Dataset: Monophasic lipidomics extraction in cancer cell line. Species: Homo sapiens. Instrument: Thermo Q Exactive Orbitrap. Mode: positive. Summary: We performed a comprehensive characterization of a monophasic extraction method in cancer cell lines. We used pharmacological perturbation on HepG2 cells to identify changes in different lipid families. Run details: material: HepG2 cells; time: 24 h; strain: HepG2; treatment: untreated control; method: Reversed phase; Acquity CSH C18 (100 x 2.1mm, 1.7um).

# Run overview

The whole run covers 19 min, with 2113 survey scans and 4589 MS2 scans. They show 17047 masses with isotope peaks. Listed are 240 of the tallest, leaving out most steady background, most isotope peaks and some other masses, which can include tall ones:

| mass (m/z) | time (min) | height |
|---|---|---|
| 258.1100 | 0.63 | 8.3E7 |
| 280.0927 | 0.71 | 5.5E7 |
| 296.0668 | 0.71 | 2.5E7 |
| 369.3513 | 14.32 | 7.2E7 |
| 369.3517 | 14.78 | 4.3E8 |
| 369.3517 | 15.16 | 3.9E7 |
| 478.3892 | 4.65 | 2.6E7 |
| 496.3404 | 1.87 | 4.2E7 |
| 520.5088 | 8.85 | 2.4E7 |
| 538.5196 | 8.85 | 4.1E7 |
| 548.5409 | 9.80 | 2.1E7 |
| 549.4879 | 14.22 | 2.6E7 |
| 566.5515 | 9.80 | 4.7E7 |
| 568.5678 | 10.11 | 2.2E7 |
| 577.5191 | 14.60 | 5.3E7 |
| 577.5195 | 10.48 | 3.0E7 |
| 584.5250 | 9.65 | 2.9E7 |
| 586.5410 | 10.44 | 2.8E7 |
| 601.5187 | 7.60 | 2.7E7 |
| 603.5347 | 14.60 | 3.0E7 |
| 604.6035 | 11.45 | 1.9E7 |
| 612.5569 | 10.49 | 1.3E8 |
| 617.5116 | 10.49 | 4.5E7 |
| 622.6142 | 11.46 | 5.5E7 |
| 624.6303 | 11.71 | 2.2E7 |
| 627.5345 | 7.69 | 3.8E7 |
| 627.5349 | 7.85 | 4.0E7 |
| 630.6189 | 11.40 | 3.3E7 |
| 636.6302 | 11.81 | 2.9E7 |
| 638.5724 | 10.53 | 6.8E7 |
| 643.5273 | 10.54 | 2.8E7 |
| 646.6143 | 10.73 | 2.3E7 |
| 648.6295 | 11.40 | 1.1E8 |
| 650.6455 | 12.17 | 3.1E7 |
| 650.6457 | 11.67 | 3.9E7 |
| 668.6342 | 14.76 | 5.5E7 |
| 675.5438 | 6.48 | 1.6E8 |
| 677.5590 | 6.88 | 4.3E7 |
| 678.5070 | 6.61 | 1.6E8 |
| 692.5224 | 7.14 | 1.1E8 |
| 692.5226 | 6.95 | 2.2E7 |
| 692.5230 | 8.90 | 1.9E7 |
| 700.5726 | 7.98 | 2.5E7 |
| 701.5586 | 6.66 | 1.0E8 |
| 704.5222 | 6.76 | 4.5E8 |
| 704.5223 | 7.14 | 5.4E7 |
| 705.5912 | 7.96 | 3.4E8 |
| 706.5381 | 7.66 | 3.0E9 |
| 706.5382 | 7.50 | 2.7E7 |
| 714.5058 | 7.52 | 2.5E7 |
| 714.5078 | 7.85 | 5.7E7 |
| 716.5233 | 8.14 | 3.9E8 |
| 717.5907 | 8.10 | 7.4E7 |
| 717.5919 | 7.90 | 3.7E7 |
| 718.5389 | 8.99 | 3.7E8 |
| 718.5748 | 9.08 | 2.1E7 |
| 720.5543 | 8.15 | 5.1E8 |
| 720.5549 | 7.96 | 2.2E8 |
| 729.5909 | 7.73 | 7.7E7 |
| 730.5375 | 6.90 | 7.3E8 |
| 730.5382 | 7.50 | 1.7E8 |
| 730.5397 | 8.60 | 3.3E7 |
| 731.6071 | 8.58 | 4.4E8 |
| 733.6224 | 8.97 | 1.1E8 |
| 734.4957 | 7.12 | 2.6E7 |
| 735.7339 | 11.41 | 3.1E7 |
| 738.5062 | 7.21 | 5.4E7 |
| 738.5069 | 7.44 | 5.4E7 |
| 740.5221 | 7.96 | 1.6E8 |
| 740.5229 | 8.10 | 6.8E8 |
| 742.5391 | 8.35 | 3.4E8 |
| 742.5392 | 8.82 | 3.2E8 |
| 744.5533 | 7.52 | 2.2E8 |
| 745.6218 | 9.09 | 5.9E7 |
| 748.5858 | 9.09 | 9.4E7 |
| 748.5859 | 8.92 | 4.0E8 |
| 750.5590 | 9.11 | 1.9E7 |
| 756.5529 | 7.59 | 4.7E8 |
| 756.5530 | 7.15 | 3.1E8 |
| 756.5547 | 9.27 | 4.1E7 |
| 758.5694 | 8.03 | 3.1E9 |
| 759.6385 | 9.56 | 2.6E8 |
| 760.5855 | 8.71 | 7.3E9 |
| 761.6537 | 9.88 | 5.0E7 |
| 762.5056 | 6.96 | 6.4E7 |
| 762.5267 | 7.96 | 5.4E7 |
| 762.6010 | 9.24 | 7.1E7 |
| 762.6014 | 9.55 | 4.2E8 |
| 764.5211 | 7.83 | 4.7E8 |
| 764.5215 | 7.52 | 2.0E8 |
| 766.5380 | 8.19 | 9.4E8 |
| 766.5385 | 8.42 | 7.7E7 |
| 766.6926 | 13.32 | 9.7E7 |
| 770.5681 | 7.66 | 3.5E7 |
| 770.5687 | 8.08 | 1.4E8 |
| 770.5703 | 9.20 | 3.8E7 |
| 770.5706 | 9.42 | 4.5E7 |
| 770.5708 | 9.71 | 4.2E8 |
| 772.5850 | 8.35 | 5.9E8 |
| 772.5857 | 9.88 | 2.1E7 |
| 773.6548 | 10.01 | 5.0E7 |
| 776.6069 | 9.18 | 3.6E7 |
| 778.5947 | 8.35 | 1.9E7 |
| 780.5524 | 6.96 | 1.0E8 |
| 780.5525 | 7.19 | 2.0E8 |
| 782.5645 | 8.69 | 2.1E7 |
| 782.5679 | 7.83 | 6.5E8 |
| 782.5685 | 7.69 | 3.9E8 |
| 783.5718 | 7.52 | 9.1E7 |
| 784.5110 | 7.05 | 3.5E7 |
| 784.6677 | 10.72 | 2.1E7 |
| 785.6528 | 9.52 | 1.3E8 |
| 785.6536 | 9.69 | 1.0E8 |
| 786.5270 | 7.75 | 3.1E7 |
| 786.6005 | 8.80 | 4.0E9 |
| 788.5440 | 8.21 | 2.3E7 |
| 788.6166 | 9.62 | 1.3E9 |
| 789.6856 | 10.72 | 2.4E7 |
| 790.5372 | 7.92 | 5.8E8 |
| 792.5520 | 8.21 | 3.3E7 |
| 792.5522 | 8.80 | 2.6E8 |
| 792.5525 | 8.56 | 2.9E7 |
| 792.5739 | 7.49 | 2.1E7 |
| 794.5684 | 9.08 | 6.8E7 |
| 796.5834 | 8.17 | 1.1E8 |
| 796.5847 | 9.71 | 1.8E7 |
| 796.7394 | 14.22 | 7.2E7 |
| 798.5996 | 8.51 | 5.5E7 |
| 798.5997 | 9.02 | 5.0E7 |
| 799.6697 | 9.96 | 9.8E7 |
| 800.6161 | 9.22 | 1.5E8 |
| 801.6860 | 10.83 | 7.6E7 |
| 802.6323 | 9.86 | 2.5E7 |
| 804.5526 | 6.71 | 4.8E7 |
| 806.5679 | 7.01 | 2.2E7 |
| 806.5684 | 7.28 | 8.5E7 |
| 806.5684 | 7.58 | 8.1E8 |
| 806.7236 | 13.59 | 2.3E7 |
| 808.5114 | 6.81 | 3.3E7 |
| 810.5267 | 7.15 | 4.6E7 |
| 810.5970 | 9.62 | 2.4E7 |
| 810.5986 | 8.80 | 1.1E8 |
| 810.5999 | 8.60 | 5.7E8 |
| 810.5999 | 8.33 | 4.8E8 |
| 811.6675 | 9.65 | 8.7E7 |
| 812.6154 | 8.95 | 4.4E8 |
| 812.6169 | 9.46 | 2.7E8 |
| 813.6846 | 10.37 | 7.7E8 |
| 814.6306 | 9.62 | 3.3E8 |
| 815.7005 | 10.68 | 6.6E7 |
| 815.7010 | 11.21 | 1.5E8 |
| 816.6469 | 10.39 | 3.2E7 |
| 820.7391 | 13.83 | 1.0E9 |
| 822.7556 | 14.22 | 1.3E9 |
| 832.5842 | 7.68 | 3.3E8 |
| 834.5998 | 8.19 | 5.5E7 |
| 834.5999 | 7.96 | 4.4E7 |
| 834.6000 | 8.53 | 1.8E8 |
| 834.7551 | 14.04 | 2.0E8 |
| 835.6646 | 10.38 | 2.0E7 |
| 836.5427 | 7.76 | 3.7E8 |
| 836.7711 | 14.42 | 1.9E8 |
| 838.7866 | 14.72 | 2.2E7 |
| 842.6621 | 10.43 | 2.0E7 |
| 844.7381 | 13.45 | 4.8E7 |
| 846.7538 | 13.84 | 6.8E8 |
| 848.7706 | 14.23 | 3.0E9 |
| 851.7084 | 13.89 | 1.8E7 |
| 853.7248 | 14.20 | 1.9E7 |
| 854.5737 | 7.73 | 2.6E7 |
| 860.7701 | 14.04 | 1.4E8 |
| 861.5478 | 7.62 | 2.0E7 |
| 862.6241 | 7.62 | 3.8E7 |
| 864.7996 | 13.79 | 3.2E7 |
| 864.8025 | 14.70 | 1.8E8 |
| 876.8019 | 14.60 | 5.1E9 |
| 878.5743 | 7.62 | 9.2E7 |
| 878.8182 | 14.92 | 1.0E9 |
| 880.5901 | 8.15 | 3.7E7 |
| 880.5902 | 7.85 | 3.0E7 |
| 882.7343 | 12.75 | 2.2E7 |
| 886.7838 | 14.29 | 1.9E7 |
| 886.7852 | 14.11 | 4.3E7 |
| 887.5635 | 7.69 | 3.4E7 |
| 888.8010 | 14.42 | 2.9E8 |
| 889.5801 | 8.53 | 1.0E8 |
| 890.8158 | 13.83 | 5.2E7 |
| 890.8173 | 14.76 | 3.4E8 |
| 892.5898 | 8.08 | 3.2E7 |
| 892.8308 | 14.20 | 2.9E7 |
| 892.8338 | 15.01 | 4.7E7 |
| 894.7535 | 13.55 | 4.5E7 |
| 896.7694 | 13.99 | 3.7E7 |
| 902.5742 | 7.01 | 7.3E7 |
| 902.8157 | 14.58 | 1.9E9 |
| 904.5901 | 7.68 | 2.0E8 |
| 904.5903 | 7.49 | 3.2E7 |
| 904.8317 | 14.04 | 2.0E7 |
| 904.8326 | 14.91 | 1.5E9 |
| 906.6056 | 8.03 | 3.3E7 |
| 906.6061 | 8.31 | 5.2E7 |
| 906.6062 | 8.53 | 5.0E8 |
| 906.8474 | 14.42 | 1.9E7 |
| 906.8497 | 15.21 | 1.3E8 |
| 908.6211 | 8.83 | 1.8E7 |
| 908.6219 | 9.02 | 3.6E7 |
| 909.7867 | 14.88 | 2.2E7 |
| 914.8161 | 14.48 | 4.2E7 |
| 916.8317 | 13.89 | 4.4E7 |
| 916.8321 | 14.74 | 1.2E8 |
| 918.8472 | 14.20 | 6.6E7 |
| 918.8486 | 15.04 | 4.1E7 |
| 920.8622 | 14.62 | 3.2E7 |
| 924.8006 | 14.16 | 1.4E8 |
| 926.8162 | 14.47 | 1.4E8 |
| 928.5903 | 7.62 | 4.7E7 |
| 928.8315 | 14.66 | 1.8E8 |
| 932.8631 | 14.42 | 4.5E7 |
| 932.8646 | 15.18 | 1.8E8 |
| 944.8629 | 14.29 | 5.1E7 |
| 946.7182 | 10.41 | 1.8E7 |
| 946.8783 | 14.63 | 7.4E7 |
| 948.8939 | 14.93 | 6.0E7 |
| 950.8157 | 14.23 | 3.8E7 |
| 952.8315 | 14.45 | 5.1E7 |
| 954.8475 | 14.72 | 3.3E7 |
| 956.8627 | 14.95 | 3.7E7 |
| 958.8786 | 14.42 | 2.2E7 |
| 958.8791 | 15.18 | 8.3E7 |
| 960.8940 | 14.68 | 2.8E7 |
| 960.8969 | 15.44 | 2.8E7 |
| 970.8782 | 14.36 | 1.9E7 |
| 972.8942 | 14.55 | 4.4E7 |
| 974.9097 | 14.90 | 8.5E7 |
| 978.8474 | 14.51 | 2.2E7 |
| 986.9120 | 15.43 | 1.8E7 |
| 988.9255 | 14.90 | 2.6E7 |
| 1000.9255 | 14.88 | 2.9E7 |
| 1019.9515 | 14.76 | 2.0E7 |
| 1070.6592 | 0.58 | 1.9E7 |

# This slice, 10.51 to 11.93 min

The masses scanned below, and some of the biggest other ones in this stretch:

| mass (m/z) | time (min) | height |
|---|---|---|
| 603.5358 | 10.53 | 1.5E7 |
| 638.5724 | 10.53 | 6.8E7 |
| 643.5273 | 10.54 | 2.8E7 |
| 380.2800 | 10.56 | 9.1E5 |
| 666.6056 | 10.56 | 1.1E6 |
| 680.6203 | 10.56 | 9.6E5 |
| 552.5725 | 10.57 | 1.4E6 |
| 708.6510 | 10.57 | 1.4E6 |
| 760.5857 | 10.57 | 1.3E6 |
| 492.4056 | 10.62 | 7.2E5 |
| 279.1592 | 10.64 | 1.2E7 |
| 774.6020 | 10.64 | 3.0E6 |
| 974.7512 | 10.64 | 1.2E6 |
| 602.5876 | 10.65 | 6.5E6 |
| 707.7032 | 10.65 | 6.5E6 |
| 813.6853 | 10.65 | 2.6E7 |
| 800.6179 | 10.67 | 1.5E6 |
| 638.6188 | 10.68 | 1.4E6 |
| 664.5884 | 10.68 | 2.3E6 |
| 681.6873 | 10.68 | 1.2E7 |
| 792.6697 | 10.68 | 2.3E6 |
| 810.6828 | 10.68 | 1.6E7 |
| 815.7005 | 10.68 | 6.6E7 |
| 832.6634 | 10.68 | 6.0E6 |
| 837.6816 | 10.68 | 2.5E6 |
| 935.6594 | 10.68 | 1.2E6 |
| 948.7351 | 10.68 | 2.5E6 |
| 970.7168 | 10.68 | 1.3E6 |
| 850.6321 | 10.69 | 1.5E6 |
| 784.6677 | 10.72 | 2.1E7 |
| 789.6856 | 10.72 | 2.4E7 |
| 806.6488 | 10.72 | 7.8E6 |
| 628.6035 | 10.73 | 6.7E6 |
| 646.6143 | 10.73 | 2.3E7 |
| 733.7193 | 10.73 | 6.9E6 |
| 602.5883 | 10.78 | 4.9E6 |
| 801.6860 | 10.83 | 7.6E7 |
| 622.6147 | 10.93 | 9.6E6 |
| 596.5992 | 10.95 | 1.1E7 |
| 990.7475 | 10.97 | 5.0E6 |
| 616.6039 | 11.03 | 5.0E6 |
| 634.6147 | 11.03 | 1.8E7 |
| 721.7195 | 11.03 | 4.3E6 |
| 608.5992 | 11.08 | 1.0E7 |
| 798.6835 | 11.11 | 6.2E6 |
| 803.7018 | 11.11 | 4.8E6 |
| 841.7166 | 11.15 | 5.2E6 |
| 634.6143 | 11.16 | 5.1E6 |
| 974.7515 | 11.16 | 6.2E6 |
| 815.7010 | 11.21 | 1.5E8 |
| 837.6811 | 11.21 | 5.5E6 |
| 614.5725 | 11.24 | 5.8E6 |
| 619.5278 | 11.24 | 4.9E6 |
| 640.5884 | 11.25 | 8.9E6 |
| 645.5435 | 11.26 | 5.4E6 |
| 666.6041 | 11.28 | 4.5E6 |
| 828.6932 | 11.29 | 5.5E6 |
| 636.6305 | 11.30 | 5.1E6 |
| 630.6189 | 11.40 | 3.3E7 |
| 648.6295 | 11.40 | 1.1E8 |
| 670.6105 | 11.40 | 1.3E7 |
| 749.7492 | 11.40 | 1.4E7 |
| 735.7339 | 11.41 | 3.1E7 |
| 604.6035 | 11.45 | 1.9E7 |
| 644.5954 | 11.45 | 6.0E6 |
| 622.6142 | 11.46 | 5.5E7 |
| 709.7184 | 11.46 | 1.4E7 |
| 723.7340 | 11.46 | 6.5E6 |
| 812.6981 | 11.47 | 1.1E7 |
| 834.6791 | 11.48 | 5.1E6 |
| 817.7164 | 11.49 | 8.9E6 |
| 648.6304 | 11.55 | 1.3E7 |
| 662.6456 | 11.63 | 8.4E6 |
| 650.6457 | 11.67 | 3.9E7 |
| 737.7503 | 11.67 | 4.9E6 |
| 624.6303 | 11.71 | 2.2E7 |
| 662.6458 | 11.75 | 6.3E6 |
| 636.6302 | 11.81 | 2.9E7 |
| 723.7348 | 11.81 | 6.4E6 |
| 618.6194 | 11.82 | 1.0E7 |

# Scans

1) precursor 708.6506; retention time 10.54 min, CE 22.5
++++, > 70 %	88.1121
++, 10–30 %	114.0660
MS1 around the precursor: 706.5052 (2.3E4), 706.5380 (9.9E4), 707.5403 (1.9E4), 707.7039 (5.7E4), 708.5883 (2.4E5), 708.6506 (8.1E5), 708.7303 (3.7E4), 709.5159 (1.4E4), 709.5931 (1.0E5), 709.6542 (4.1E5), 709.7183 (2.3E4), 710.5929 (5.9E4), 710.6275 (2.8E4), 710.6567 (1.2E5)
Low-mass fragments fit 114.0660 C4H8N3O+, 88.1121 C5H14N+.

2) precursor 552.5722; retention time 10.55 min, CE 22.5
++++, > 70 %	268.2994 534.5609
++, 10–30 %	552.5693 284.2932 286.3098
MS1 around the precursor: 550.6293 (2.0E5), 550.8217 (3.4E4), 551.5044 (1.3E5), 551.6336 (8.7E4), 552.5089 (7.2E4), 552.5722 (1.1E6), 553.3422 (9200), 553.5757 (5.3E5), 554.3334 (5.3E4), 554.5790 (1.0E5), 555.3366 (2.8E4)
Likely formula C36H73NO2 ([M+H]+, ion C36H74NO2+). Confidence 0.98.
Peak formulas, by exact mass: 268.2994 = C18H38N+; 284.2932 = C18H38NO+; 286.3098 = C18H40NO+; 534.5609 = C36H72NO+; 552.5693 = C36H74NO2+ (precursor)

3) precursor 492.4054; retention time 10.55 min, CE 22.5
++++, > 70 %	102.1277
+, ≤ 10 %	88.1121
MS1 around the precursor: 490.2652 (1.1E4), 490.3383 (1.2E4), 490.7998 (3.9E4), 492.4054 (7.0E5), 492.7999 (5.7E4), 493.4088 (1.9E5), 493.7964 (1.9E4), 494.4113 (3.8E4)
Best ion formula, uncertain: C30H54NO4+. Confidence 0.79.
Peak formulas, by exact mass: 88.1121 = C5H14N+; 102.1277 = C6H16N+

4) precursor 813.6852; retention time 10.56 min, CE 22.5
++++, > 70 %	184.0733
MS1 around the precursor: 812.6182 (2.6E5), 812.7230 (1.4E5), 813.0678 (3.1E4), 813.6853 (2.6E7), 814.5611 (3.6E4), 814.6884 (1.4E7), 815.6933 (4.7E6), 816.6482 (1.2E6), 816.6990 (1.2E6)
[M+H]+ of SM 42:2;O2, C47H93N2O6P. Confidence 0.98.
Peak formulas, by exact mass: 184.0733 = C5H15NO4P+

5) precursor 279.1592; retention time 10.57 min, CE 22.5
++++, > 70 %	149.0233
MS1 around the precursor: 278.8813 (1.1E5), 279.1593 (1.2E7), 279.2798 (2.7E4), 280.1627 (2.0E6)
The ion is C16H23O4+. Confidence 1.00. Likely class: Benzene and substituted derivatives.
Candidates for C16H22O4 [M+H]+, with the chance of each: Dibutyl phthalate, CCCCOC(=O)c1ccccc1C(=O)OCCCC: 44%; Diisobutyl phthalate, CC(C)COC(=O)c1ccccc1C(=O)OCC(C)C: 6%; Butyl isobutyl phthalate, CCCCOC(=O)c1ccccc1C(=O)OCC(C)C: 6%; Octyl hydrogen phthalate, CCCCCCCCOC(=O)c1ccccc1C(=O)O: 4%; other: 40%
Peak formulas, by exact mass: 149.0233 = C8H5O3+

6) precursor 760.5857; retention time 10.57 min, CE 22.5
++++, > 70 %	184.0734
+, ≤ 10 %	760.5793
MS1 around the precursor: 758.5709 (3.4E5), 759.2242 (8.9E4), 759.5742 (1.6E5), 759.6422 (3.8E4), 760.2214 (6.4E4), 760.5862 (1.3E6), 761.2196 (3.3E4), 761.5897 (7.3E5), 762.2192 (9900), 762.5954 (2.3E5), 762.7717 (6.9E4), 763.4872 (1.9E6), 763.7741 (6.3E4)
phosphatidylcholine; PC 34:1; C42H82NO8P; [M+H]+. Only the total of carbons and double bonds is known.
Peak formulas, by exact mass: 184.0734 = C5H15NO4P+; 760.5793 = C42H83NO8P+ (precursor)

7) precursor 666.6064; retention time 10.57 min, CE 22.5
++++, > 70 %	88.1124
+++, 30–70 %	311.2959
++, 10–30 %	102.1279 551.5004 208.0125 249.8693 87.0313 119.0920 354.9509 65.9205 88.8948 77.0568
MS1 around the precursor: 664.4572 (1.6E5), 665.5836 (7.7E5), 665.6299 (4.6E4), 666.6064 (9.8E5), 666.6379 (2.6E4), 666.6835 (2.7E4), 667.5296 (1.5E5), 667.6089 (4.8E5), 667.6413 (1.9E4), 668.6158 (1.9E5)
Candidate ion formulas, none certain: C41H80NO5+, score 0.15. Low-mass fragments fit 102.1279 C6H16N+, 88.1124 C5H14N+.

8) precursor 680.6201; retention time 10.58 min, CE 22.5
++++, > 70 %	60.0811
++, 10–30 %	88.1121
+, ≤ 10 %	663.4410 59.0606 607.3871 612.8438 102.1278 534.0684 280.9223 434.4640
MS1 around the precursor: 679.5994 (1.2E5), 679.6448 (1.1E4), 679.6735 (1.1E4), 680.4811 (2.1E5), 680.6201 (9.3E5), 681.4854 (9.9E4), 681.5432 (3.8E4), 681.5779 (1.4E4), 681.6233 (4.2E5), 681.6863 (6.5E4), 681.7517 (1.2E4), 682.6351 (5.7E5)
Candidate ion formulas, none certain: C42H82NO5+, score 0.61. Low-mass fragments fit 102.1278 C6H16N+, 88.1121 C5H14N+, 60.0811 C3H10N+.

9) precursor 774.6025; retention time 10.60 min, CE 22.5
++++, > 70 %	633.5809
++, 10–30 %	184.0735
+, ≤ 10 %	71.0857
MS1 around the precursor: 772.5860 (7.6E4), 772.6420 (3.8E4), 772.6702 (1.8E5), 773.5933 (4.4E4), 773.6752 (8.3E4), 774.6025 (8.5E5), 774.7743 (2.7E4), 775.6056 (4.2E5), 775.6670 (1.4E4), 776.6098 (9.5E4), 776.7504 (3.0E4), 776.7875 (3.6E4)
The ion is C43H85NO8P+. Confidence 0.96. Likely class: Glycerophospholipids.
Peak formulas, by exact mass: 71.0857 = C5H11+; 184.0735 = C5H15NO4P+; 633.5809 = C41H77O4+

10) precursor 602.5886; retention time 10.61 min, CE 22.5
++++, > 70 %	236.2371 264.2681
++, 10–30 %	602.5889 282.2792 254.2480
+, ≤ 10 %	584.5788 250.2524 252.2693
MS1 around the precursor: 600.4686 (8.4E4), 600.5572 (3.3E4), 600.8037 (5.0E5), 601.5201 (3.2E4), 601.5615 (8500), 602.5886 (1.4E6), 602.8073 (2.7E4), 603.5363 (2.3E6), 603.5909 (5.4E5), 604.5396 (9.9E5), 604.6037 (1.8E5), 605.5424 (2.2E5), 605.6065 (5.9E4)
The ion is C40H76NO2+. Confidence 0.98. Likely class: Sphingolipids.
Peak formulas, by exact mass: 236.2371 = C16H30N+; 250.2524 = C17H32N+; 252.2693 = C17H34N+; 254.2480 = C16H32NO+; 264.2681 = C18H34N+; 282.2792 = C18H36NO+; 584.5788 = C40H74NO+; 602.5889 = C40H76NO2+ (precursor)

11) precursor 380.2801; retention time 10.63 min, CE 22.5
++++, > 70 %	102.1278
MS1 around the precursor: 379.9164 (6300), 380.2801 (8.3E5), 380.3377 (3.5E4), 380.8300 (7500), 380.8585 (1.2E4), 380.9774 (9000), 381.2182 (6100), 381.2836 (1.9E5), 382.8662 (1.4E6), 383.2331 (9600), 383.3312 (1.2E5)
Best ion formula, uncertain: C22H38NO4+. Confidence 0.53.
Peak formulas, by exact mass: 102.1278 = C6H16N+

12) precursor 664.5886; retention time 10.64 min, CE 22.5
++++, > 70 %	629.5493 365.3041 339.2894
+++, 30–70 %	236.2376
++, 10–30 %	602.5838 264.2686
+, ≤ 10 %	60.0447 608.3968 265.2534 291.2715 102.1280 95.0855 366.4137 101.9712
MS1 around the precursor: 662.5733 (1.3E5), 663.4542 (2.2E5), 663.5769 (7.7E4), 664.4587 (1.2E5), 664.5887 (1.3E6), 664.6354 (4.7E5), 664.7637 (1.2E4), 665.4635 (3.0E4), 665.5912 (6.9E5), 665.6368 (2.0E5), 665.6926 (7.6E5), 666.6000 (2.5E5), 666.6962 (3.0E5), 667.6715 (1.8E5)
The ion is C41H78NO5+. Confidence 1.00. Likely class: Glycerolipids.
Peak formulas, by exact mass: 95.0855 = C7H11+; 236.2376 = C16H30N+; 264.2686 = C18H34N+; 265.2534 = C18H33O+; 339.2894 = C21H39O3+; 365.3041 = C23H41O3+; 602.5838 = C40H76NO2+; 629.5493 = C41H73O4+

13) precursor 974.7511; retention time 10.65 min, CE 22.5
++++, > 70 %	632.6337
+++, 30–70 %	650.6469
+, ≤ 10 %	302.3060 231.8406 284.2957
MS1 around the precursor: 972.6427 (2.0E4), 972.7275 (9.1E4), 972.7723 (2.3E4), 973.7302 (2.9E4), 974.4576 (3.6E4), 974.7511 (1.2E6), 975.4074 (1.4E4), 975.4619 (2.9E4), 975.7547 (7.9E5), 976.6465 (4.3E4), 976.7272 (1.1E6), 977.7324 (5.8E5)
Likely formula C54H103NO13 ([M+H]+, ion C54H104NO13+). Confidence 0.97. Likely class: Sphingolipids.
Peak formulas, by exact mass: 284.2957 = C18H38NO+; 302.3060 = C18H40NO2+; 632.6337 = C42H82NO2+; 650.6469 = C42H84NO3+

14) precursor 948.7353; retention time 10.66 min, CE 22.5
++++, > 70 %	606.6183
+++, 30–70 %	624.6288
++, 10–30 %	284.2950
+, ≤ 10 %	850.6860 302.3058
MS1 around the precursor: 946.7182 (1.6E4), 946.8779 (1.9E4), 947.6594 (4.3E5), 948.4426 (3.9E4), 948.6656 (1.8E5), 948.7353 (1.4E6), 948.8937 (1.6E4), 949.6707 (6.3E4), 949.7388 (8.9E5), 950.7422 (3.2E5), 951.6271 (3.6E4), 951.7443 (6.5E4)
Tentatively the lipid Hex2Cer 40:0;O2 (C52H101NO13, [M+H]+). Confidence 0.55.
Peak formulas, by exact mass: 284.2950 = C18H38NO+; 302.3058 = C18H40NO2+; 606.6183 = C40H80NO2+; 624.6288 = C40H82NO3+

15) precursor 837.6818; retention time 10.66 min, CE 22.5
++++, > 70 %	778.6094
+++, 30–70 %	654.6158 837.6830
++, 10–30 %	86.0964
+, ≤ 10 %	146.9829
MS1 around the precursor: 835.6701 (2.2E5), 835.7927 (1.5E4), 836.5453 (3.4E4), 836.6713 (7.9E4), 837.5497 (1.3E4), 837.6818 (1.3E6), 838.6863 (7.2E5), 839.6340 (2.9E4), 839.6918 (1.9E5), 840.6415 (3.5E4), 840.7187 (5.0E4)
Likely the lipid SM 42:1;O2 (C47H95N2O6P, [M+Na]+). Confidence 0.82.
Peak formulas, by exact mass: 86.0964 = C5H12N+; 778.6094 = C44H86NNaO6P+; 837.6830 = C47H95N2NaO6P+ (precursor)

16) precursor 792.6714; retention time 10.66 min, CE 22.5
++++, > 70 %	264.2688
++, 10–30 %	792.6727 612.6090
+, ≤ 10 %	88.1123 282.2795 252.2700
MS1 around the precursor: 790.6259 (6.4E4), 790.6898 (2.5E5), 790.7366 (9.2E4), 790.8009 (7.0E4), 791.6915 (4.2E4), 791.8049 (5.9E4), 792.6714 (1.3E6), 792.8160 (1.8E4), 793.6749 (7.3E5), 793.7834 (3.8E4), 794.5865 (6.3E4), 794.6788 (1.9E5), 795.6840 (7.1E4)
Likely formula C48H91NO8 ([M+H-H2O]+, ion C48H90NO7+). Confidence 0.88.
Peak formulas, by exact mass: 88.1123 = C5H14N+; 252.2700 = C17H34N+; 264.2688 = C18H34N+; 282.2795 = C18H36NO+; 612.6090 = C42H78NO+; 792.6727 = C48H90NO7+ (precursor)

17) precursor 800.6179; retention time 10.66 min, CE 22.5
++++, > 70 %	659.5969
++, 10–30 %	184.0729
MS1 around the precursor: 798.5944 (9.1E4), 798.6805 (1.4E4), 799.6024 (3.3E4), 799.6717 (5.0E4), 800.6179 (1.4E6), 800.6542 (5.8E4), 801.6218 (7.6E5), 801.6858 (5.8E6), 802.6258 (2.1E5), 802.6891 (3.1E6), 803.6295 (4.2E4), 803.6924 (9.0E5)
The ion is C45H87NO8P+. Confidence 1.00. Likely class: Glycerophospholipids.
Peak formulas, by exact mass: 184.0729 = C5H15NO4P+; 659.5969 = C43H79O4+

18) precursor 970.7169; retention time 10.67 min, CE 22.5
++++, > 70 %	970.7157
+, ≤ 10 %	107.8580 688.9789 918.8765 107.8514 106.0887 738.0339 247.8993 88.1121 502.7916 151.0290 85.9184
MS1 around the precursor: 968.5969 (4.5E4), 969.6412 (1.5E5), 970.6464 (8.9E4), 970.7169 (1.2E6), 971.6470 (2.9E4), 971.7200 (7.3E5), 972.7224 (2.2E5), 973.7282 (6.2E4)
Elutes with scan 14, and together they fit one molecule, C52H101NO13, as [M+H]+ there and [M+Na]+ here. So this ion is probably C52H101NNaO13+.

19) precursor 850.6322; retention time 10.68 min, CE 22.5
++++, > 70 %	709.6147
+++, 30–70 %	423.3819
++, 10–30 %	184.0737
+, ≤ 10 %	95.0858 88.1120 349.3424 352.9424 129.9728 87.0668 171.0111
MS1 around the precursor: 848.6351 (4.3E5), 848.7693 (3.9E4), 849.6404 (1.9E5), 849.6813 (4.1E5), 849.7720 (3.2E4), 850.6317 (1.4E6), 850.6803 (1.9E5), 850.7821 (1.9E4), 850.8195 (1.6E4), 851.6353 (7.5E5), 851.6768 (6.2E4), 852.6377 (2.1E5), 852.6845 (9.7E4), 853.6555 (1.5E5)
The ion is C49H89NO8P+. Confidence 1.00. Likely class: Glycerophospholipids.
Peak formulas, by exact mass: 88.1120 = C5H14N+; 95.0858 = C7H11+; 184.0737 = C5H15NO4P+; 423.3819 = C27H51O3+; 709.6147 = C47H81O4+

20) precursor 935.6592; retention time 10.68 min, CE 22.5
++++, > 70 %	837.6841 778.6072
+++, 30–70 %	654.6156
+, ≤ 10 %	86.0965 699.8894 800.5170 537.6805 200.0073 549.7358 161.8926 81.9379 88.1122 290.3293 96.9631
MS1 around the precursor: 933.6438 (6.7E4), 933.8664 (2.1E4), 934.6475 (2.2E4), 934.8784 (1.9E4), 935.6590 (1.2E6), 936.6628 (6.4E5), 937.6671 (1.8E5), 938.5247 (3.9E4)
Mass differences fit H3PO4 to 837.6841. Low-mass fragments fit 86.0965 C5H12N+.

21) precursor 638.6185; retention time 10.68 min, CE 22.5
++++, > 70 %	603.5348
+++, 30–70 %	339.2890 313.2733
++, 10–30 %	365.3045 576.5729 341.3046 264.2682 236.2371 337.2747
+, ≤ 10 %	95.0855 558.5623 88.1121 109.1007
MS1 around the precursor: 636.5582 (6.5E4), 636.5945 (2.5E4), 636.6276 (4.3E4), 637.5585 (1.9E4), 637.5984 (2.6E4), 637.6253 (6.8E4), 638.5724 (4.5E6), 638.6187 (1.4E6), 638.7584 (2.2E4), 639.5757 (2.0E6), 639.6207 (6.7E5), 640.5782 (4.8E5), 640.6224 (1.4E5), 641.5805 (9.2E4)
Low-mass fragments fit 109.1007 C8H13+, 95.0855 C7H11+, 88.1121 C5H14N+. The spectrum may be mixed.

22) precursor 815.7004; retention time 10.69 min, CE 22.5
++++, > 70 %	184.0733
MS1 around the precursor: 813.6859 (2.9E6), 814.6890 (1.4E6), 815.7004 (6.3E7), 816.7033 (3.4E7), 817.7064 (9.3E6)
Comes out with scan 15, and the two masses fit one molecule, C47H95N2O6P, as [M+Na]+ there and [M+H]+ here. That would make the ion C47H96N2O6P+.
Peak formulas, by exact mass: 184.0733 = C5H15NO4P+

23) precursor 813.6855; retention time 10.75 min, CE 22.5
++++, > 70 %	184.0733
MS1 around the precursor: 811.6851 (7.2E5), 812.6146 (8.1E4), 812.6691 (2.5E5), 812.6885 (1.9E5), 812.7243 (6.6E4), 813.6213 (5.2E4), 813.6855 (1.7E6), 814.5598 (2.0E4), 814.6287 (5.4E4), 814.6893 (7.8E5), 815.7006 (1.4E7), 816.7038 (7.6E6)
Lipid: SM 42:2;O2 (C47H93N2O6P, [M+H]+).
Peak formulas, by exact mass: 184.0733 = C5H15NO4P+

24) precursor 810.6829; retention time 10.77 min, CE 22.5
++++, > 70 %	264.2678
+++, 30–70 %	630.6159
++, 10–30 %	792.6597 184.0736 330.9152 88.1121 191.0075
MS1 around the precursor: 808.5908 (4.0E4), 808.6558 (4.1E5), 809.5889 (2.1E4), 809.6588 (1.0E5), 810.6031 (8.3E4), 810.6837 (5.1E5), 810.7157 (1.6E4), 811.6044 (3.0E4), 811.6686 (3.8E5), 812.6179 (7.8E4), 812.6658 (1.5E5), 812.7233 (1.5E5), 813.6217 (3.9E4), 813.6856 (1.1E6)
Comes out with scan 16, and together they fit one molecule, C48H91NO8, as [M+H-H2O]+ there and [M+H]+ here. [M+H]+ of HexCer 18:1;O2/24:1, C48H91NO8 (rule-based lipid annotation). Double-bond positions are not determined.
Peak formulas, by exact mass: 88.1121 = C5H14N+; 264.2678 = C18H34N+; 630.6159 = C42H80NO2+

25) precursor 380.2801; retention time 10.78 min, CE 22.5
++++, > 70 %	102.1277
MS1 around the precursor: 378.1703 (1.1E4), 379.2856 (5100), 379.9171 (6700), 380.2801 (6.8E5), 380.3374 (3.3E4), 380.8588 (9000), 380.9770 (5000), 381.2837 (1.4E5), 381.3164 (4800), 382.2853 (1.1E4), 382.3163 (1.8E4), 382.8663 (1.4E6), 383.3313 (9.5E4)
Best ion formula, uncertain: C22H38NO4+. A better scan would help confirm this. Confidence 0.82.
Peak formulas, by exact mass: 102.1277 = C6H16N+

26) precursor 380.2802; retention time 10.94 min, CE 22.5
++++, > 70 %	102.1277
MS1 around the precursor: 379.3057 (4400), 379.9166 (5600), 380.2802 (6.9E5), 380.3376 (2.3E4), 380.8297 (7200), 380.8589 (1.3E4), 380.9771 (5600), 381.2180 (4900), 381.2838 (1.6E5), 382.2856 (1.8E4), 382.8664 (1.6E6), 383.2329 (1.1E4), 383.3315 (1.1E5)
Best ion formula, uncertain: C22H38NO4+. A better scan would help confirm this. Confidence 0.76.
Peak formulas, by exact mass: 102.1277 = C6H16N+

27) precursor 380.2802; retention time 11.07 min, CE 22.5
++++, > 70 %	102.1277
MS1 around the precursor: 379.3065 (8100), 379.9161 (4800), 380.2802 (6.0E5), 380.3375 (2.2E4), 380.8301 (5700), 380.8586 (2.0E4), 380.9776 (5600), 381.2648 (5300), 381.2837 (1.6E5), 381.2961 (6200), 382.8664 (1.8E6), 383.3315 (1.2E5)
Best ion formula, uncertain: C22H38NO4+. Confidence 0.84.
Peak formulas, by exact mass: 102.1277 = C6H16N+

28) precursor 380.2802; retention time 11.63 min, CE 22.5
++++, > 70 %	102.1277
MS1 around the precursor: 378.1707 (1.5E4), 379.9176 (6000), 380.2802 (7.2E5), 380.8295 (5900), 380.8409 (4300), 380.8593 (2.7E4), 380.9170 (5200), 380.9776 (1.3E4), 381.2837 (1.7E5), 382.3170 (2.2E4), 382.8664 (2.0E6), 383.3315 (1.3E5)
Best ion formula, uncertain: C22H38NO4+. Confidence 0.53.
Peak formulas, by exact mass: 102.1277 = C6H16N+

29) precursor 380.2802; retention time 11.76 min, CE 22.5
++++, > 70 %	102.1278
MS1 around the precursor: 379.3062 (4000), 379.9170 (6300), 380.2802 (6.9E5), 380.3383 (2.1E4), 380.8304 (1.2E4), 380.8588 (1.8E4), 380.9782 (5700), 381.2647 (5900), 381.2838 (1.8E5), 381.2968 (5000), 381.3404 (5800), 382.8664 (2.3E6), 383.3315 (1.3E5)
Best ion formula, uncertain: C22H38NO4+. Confidence 0.50.
Peak formulas, by exact mass: 102.1278 = C6H16N+

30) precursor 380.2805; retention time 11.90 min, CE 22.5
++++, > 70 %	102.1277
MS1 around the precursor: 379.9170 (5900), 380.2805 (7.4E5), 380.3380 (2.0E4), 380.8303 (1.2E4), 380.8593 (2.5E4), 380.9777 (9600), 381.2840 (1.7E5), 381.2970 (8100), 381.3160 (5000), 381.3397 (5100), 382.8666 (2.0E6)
Best ion formula, uncertain: C22H38NO4+. Confidence 0.63.
Peak formulas, by exact mass: 102.1277 = C6H16N+

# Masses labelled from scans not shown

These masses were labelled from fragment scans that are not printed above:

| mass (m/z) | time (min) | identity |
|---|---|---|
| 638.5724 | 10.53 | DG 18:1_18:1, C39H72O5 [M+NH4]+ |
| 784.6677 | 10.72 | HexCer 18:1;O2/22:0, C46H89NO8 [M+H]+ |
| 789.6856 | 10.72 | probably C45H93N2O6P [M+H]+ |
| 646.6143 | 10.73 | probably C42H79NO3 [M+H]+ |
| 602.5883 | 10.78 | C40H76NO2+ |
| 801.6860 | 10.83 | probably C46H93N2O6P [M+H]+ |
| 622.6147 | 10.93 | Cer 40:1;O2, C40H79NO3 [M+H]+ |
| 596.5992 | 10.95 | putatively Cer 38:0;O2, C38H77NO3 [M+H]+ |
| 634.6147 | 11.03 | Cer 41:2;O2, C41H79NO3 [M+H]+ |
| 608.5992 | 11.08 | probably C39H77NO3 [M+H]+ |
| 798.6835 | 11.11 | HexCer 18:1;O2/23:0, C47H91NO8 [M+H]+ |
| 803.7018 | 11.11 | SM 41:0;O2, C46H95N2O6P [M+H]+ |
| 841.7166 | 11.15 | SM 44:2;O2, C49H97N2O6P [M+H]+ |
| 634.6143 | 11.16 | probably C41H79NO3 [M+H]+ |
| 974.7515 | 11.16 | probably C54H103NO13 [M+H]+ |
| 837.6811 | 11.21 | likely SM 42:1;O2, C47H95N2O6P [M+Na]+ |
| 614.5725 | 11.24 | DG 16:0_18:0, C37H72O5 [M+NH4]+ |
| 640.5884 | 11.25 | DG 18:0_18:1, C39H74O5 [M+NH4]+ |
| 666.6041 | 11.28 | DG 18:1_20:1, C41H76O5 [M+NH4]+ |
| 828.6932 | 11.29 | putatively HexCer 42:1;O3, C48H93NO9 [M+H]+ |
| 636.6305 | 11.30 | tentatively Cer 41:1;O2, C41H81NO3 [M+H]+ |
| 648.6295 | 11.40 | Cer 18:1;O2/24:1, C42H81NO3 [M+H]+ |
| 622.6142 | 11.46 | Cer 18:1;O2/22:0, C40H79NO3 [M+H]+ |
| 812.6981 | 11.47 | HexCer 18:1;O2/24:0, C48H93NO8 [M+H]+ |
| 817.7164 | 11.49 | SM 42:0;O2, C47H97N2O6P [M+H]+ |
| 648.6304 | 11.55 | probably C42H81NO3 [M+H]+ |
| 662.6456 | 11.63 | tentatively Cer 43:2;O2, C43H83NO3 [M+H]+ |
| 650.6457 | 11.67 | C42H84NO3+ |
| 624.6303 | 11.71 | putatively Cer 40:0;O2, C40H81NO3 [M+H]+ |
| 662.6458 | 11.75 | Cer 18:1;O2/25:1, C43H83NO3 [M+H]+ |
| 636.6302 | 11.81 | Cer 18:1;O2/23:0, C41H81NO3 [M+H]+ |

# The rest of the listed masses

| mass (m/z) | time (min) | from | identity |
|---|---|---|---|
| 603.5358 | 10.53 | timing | probably [M+H-H2O]+ of the molecule that gives 638.5724 (DG 18:1_18:1) |
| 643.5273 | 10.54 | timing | probably [M+Na]+ of the molecule that gives 638.5724 (DG 18:1_18:1) |
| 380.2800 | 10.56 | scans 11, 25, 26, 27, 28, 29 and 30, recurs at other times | tentatively C22H38NO4+ (perhaps background, or a peak's tail) |
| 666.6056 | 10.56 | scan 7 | not assigned |
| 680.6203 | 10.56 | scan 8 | not assigned |
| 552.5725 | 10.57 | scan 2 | probably C36H73NO2 [M+H]+ |
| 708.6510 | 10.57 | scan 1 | not assigned |
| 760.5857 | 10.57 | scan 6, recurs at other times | PC 34:1, C42H82NO8P [M+H]+ (perhaps background, or a peak's tail) |
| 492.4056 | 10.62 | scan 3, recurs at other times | tentatively C30H54NO4+ (perhaps background, or a peak's tail) |
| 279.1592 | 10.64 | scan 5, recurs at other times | C16H23O4+ (perhaps background, or a peak's tail) |
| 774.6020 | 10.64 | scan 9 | C43H85NO8P+ |
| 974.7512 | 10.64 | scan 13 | probably C54H103NO13 [M+H]+ |
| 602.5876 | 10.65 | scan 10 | C40H76NO2+ |
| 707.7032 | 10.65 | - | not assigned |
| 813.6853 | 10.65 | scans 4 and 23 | SM 42:2;O2, C47H93N2O6P [M+H]+ |
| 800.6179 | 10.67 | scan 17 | C45H87NO8P+ |
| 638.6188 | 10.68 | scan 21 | not assigned |
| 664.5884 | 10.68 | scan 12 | C41H78NO5+ |
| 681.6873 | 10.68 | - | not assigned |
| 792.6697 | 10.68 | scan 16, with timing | probably [M+H-H2O]+ of the molecule that gives 810.6828 (HexCer 18:1;O2/24:1) |
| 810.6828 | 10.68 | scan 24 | HexCer 18:1;O2/24:1, C48H91NO8 [M+H]+ |
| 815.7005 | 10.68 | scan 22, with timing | probably [M+H]+ of the molecule that gives 837.6816 (likely SM 42:1;O2) |
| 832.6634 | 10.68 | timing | probably [M+Na]+ of the molecule that gives 810.6828 (HexCer 18:1;O2/24:1) |
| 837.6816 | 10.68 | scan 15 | likely SM 42:1;O2, C47H95N2O6P [M+Na]+ |
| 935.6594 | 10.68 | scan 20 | not assigned |
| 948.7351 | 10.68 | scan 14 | tentatively Hex2Cer 40:0;O2, C52H101NO13 [M+H]+ |
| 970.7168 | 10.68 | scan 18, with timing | probably [M+Na]+ of the molecule that gives 948.7351 (tentatively Hex2Cer 40:0;O2) |
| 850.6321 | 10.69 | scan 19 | C49H89NO8P+ |
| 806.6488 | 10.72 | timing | probably [M+Na]+ of the molecule that gives 784.6677 (HexCer 18:1;O2/22:0) |
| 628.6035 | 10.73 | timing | probably [M+H-H2O]+ of the molecule that gives 646.6143 (C42H79NO3) |
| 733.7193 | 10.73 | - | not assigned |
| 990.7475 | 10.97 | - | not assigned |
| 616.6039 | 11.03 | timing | probably [M+H-H2O]+ of the molecule that gives 634.6147 (Cer 41:2;O2) |
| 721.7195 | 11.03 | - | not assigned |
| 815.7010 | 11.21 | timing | probably [M+H]+ of the molecule that gives 837.6811 (likely SM 42:1;O2) |
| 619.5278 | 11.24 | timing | probably [M+Na]+ of the molecule that gives 614.5725 (DG 16:0_18:0) |
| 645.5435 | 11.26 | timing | probably [M+Na]+ of the molecule that gives 640.5884 (DG 18:0_18:1) |
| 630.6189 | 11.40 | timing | probably [M+H-H2O]+ of the molecule that gives 648.6295 (Cer 18:1;O2/24:1) |
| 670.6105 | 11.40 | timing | probably [M+Na]+ of the molecule that gives 648.6295 (Cer 18:1;O2/24:1) |
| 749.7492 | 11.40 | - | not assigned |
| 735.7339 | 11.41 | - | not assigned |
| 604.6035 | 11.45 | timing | probably [M+H-H2O]+ of the molecule that gives 622.6142 (Cer 18:1;O2/22:0) |
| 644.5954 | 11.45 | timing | probably [M+Na]+ of the molecule that gives 622.6142 (Cer 18:1;O2/22:0) |
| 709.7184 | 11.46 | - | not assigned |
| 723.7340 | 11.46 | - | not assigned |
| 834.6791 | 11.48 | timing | probably [M+Na]+ of the molecule that gives 812.6981 (HexCer 18:1;O2/24:0) |
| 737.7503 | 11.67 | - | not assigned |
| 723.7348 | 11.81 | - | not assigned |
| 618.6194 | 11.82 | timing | probably [M+H-H2O]+ of the molecule that gives 636.6302 (Cer 18:1;O2/23:0) |

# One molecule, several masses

- At 10.53 min, 3 masses probably come from one molecule, DG 18:1_18:1 (C39H72O5): 638.5724 [M+NH4]+, 643.5273 [M+Na]+ and 603.5358 [M+H-H2O]+.
- At 10.68 min, 3 masses probably come from one molecule, HexCer 18:1;O2/24:1 (C48H91NO8): 810.6828 [M+H]+, 832.6634 [M+Na]+ and 792.6697 [M+H-H2O]+.
- At 10.68 min, 2 masses probably come from one molecule, likely SM 42:1;O2 (C47H95N2O6P): 837.6816 [M+Na]+ and 815.7005 [M+H]+.
- At 10.68 min, 2 masses probably come from one molecule, tentatively Hex2Cer 40:0;O2 (C52H101NO13): 948.7351 [M+H]+ and 970.7168 [M+Na]+.
- At 10.72 min, 2 masses probably come from one molecule, HexCer 18:1;O2/22:0 (C46H89NO8): 784.6677 [M+H]+ and 806.6488 [M+Na]+.
- At 10.73 min, 2 masses probably come from one molecule, C42H79NO3: 646.6143 [M+H]+ and 628.6035 [M+H-H2O]+.
- At 11.03 min, 2 masses probably come from one molecule, Cer 41:2;O2 (C41H79NO3): 634.6147 [M+H]+ and 616.6039 [M+H-H2O]+.
- At 11.21 min, 2 masses probably come from one molecule, likely SM 42:1;O2 (C47H95N2O6P): 837.6811 [M+Na]+ and 815.7010 [M+H]+.
- At 11.24 min, 2 masses probably come from one molecule, DG 16:0_18:0 (C37H72O5): 614.5725 [M+NH4]+ and 619.5278 [M+Na]+.
- At 11.25 min, 2 masses probably come from one molecule, DG 18:0_18:1 (C39H74O5): 640.5884 [M+NH4]+ and 645.5435 [M+Na]+.
- At 11.40 min, 3 masses probably come from one molecule, Cer 18:1;O2/24:1 (C42H81NO3): 648.6295 [M+H]+, 670.6105 [M+Na]+ and 630.6189 [M+H-H2O]+.
- At 11.46 min, 3 masses probably come from one molecule, Cer 18:1;O2/22:0 (C40H79NO3): 622.6142 [M+H]+, 644.5954 [M+Na]+ and 604.6035 [M+H-H2O]+.
- At 11.47 min, 2 masses probably come from one molecule, HexCer 18:1;O2/24:0 (C48H93NO8): 812.6981 [M+H]+ and 834.6791 [M+Na]+.
- At 11.81 min, 2 masses probably come from one molecule, Cer 18:1;O2/23:0 (C41H81NO3): 636.6302 [M+H]+ and 618.6194 [M+H-H2O]+.